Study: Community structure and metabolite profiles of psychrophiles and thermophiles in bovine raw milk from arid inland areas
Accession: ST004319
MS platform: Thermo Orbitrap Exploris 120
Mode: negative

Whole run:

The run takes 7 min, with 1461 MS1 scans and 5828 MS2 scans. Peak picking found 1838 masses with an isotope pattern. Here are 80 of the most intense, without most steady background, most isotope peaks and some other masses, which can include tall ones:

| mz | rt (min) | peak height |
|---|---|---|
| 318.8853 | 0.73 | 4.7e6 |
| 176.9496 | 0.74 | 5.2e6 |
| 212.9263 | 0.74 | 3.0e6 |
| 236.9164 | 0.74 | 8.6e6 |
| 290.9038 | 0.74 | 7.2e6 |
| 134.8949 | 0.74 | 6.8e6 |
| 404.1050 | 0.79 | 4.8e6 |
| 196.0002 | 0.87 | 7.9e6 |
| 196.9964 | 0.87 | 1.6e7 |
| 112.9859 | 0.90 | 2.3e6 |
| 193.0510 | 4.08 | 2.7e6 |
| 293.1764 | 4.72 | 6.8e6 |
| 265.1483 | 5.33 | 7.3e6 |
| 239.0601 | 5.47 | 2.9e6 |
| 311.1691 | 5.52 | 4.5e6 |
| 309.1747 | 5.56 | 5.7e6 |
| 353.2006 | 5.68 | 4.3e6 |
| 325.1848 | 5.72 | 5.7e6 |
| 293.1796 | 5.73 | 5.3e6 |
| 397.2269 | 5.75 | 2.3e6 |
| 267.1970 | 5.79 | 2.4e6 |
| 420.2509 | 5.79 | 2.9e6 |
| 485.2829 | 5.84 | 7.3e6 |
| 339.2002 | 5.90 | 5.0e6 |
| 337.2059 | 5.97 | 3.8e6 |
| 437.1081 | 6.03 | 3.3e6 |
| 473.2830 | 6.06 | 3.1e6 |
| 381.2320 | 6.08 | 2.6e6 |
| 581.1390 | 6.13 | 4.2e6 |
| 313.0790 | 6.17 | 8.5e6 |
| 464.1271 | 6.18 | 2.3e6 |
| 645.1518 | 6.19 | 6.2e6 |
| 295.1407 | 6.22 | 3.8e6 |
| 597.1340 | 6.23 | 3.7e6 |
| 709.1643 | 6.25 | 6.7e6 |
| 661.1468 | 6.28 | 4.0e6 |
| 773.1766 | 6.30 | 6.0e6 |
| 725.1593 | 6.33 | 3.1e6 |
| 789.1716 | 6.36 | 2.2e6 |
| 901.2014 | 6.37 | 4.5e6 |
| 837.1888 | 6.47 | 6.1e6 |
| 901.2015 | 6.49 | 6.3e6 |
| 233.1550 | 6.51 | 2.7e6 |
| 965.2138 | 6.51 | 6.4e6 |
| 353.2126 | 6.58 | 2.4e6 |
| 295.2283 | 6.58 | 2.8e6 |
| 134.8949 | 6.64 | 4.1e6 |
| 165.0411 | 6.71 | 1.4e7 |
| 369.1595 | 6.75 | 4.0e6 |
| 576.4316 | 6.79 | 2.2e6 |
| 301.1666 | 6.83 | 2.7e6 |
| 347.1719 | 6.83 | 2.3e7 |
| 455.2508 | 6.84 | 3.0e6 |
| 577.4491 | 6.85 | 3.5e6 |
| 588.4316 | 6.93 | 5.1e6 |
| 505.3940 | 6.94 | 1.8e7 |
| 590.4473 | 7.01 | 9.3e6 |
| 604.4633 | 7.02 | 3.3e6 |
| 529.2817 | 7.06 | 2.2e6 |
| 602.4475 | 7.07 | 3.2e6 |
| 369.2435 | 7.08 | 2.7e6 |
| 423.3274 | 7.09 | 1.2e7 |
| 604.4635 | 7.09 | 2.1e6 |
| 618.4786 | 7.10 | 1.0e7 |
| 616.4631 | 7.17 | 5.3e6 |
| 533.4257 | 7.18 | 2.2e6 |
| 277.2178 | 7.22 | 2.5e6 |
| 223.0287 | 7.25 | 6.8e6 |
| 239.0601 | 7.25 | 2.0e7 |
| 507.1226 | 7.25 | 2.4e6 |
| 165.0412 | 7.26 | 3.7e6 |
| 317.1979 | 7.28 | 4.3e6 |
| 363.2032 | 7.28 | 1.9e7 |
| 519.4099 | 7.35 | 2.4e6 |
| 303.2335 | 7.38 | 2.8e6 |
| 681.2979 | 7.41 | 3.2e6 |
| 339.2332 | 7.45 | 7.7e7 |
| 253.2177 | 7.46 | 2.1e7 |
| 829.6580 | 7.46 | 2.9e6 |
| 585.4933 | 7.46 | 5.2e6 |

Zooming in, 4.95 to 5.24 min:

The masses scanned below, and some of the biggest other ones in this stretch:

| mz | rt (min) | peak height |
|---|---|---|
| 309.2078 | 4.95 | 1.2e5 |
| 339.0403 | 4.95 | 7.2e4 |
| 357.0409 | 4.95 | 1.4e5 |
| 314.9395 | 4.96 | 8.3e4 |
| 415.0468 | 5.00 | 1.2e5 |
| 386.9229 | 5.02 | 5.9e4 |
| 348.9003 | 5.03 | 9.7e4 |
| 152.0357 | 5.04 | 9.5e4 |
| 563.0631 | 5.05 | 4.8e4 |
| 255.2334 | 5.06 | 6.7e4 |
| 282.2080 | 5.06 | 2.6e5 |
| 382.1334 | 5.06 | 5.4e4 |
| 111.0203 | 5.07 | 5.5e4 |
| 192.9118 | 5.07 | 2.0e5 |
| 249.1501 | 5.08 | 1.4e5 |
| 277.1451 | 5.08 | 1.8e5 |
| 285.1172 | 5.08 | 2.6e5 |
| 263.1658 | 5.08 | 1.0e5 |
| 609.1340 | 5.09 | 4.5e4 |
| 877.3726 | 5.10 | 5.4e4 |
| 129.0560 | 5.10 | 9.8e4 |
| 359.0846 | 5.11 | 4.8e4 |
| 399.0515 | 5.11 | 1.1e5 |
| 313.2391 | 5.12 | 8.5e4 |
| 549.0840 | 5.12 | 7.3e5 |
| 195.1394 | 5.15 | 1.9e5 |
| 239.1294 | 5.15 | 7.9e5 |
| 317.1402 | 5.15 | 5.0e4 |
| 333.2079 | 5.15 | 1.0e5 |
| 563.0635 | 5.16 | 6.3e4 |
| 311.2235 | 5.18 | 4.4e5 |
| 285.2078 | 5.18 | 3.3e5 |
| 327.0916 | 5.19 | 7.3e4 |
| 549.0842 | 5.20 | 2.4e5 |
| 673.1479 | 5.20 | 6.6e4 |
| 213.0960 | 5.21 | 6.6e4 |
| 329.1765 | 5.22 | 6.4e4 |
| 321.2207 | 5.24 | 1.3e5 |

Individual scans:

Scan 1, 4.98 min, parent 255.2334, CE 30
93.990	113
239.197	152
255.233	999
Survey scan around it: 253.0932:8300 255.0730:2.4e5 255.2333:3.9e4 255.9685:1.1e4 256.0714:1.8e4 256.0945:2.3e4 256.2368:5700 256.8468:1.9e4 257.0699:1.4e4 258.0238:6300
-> Composition C16H31O2-; not identified further. This scan alone may not settle the call. The spectrum may be mixed.

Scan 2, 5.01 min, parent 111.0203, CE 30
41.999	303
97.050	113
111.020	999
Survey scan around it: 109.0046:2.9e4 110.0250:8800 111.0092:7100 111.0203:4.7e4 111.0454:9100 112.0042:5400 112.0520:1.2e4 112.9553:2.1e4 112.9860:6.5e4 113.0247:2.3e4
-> Likely formula C4H4N2O2 ([M-H]-, ion C4H3N2O2-). This scan alone may not settle the call.
Possible structures for C4H4N2O2 [M-H]- (probability):
Uracil, O=c1cc[nH]c(=O)[nH]1 0.39
4-methylidenepyrazolidine-3,5-dione, C=C1C(=O)NNC1=O 0.03
other 0.58
Assigned peaks:
41.999 CNO- (loss of C3H3NO)
111.020 C4H3N2O2- precursor

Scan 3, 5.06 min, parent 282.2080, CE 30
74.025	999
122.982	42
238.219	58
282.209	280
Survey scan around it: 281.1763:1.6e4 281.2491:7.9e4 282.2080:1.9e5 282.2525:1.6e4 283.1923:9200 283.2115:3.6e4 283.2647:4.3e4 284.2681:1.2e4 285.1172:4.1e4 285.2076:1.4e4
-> A weak lead: FA 14:1 amide of glycine, C16H29NO3, [M-H]-.
Assigned peaks:
74.025 C2H4NO2-
282.209 C16H28NO3- precursor

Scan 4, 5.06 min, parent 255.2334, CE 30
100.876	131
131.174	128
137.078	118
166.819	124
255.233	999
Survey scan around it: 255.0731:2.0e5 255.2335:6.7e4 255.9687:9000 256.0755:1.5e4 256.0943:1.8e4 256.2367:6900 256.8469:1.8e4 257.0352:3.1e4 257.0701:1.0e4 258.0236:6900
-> Composition C16H31O2-; not identified further. The spectrum may be mixed.

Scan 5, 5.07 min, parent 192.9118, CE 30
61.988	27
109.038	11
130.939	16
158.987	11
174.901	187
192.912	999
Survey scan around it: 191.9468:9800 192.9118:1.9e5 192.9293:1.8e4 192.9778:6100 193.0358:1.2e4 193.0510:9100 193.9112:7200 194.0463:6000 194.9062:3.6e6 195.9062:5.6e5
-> Likely inorganic or metal-containing ion.

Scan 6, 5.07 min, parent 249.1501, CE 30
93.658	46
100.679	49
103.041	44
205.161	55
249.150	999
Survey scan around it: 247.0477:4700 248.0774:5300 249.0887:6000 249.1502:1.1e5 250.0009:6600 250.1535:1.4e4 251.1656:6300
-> Composition C15H21O3-; not identified further. This scan alone may not settle the call.
Possible structures for C15H22O3 [M-H]- (probability):
3,5-Di-Tert-Butyl-4-Hydroxybenzoic Acid, CC(C)(C)c1cc(C(=O)O)cc(C(C)(C)C)c1O 0.14
other 0.86
Assigned peaks:
103.041 C4H7O3-
205.161 C14H21O- (loss of CO2)
249.150 C15H21O3- precursor

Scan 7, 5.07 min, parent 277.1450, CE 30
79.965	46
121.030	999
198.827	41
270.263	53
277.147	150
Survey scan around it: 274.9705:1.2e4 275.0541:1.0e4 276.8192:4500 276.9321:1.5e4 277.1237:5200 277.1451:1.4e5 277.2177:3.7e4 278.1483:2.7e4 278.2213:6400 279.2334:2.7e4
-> Likely formula C16H22O4 ([M-H]-, ion C16H21O4-). Likely class: Benzene and substituted derivatives.
Assigned peaks:
121.030 C7H5O2-
277.147 C16H21O4- precursor

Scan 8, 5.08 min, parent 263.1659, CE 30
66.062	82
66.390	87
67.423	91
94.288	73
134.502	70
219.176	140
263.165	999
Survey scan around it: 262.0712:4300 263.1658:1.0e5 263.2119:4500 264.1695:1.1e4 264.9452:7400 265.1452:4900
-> Composition C16H23O3-; not identified further. This scan alone may not settle the call.

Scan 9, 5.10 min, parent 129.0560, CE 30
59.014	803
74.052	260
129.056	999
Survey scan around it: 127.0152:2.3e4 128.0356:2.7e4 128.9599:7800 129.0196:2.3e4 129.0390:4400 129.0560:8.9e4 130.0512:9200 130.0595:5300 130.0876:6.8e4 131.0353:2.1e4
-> Composition C6H9O3-; not identified further. This scan alone may not settle the call.
Assigned peaks:
59.014 C2H3O2- (loss of C4H6O)
129.056 C6H9O3- precursor

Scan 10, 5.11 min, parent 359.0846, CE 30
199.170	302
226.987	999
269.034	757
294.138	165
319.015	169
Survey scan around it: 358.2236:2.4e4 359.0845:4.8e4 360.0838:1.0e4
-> Ion formula probably C12H23O8S2-.
Assigned peaks:
226.987 C5H7O8S-
269.034 C8H13O8S- (loss of C4H10S)

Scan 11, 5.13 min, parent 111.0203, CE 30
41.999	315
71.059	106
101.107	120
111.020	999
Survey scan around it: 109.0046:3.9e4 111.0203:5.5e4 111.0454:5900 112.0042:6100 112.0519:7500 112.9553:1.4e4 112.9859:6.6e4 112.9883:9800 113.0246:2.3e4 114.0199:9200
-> Likely formula C4H4N2O2 ([M-H]-, ion C4H3N2O2-).
Possible structures for C4H4N2O2 [M-H]- (probability):
Uracil, O=c1cc[nH]c(=O)[nH]1 0.43
4-methylidenepyrazolidine-3,5-dione, C=C1C(=O)NNC1=O 0.04
other 0.53
Assigned peaks:
41.999 CNO- (loss of C3H3NO)
111.020 C4H3N2O2- precursor

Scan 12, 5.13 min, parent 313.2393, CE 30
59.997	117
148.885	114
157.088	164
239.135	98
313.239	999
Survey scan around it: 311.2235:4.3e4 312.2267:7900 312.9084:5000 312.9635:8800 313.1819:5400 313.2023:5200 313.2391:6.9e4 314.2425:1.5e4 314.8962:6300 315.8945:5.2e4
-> Ion formula probably C18H33O4-.

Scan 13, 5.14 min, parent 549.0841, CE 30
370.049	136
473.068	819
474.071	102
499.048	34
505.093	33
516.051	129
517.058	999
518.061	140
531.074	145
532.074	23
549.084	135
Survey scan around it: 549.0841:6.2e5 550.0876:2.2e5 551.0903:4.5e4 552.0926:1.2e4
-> Likely formula C31H18O10 ([M-H]-, ion C31H17O10-).

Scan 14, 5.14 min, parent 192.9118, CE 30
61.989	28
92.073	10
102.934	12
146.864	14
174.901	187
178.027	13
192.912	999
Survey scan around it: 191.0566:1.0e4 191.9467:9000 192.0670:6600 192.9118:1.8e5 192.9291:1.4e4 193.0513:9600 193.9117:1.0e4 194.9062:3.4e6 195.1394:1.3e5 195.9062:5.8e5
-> Likely inorganic or metal-containing ion.

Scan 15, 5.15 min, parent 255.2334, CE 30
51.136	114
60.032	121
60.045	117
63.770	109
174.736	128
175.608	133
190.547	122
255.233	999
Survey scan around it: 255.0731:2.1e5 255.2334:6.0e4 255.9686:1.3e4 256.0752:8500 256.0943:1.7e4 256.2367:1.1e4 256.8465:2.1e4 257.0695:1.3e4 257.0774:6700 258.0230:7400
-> Ion formula probably C16H31O2-. This scan alone may not settle the call. The spectrum may be mixed.

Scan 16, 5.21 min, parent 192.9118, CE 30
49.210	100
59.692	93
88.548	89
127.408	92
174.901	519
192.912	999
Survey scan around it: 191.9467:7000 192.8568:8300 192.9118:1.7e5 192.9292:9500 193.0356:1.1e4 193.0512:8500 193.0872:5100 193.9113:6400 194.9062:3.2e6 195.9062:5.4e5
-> Likely inorganic or metal-containing ion. This scan alone may not settle the call.

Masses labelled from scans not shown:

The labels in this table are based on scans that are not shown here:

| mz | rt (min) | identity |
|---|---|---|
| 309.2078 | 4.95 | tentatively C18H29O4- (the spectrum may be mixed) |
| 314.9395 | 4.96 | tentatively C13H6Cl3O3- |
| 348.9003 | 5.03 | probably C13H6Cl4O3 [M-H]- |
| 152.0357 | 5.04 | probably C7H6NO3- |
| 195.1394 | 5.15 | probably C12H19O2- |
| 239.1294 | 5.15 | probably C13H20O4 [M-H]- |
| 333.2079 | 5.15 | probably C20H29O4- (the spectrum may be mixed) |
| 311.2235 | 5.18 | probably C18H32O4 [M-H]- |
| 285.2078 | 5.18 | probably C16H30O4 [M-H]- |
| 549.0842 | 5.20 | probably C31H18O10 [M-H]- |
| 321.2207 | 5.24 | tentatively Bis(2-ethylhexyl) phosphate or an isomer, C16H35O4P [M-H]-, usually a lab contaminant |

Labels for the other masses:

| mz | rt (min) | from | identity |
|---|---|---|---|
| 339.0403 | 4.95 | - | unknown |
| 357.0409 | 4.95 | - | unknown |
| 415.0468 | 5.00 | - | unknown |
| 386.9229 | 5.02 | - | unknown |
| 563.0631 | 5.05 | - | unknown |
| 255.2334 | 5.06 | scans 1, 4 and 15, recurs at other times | probably C16H31O2- (the spectrum may be mixed) (perhaps background, or a peak's tail) |
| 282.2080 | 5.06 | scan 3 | tentatively FA 14:1 amide of glycine, C16H29NO3 [M-H]- |
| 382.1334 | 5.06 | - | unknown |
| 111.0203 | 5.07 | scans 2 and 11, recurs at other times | probably C4H4N2O2 [M-H]- (perhaps background, or a peak's tail) |
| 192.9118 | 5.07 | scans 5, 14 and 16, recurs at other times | probably an inorganic or metal-containing ion (perhaps background, or a peak's tail) |
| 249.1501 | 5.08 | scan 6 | probably C15H21O3- |
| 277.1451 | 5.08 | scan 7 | probably C16H22O4 [M-H]- |
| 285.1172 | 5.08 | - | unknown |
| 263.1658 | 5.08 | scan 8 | probably C16H23O3- |
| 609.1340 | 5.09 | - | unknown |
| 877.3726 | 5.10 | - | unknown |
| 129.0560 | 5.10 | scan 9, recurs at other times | probably C6H9O3- (perhaps background, or a peak's tail) |
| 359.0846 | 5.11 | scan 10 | tentatively C12H23O8S2- |
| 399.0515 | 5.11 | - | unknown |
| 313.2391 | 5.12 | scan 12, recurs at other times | tentatively C18H33O4- (perhaps background, or a peak's tail) |
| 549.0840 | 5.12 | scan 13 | probably C31H18O10 [M-H]- |
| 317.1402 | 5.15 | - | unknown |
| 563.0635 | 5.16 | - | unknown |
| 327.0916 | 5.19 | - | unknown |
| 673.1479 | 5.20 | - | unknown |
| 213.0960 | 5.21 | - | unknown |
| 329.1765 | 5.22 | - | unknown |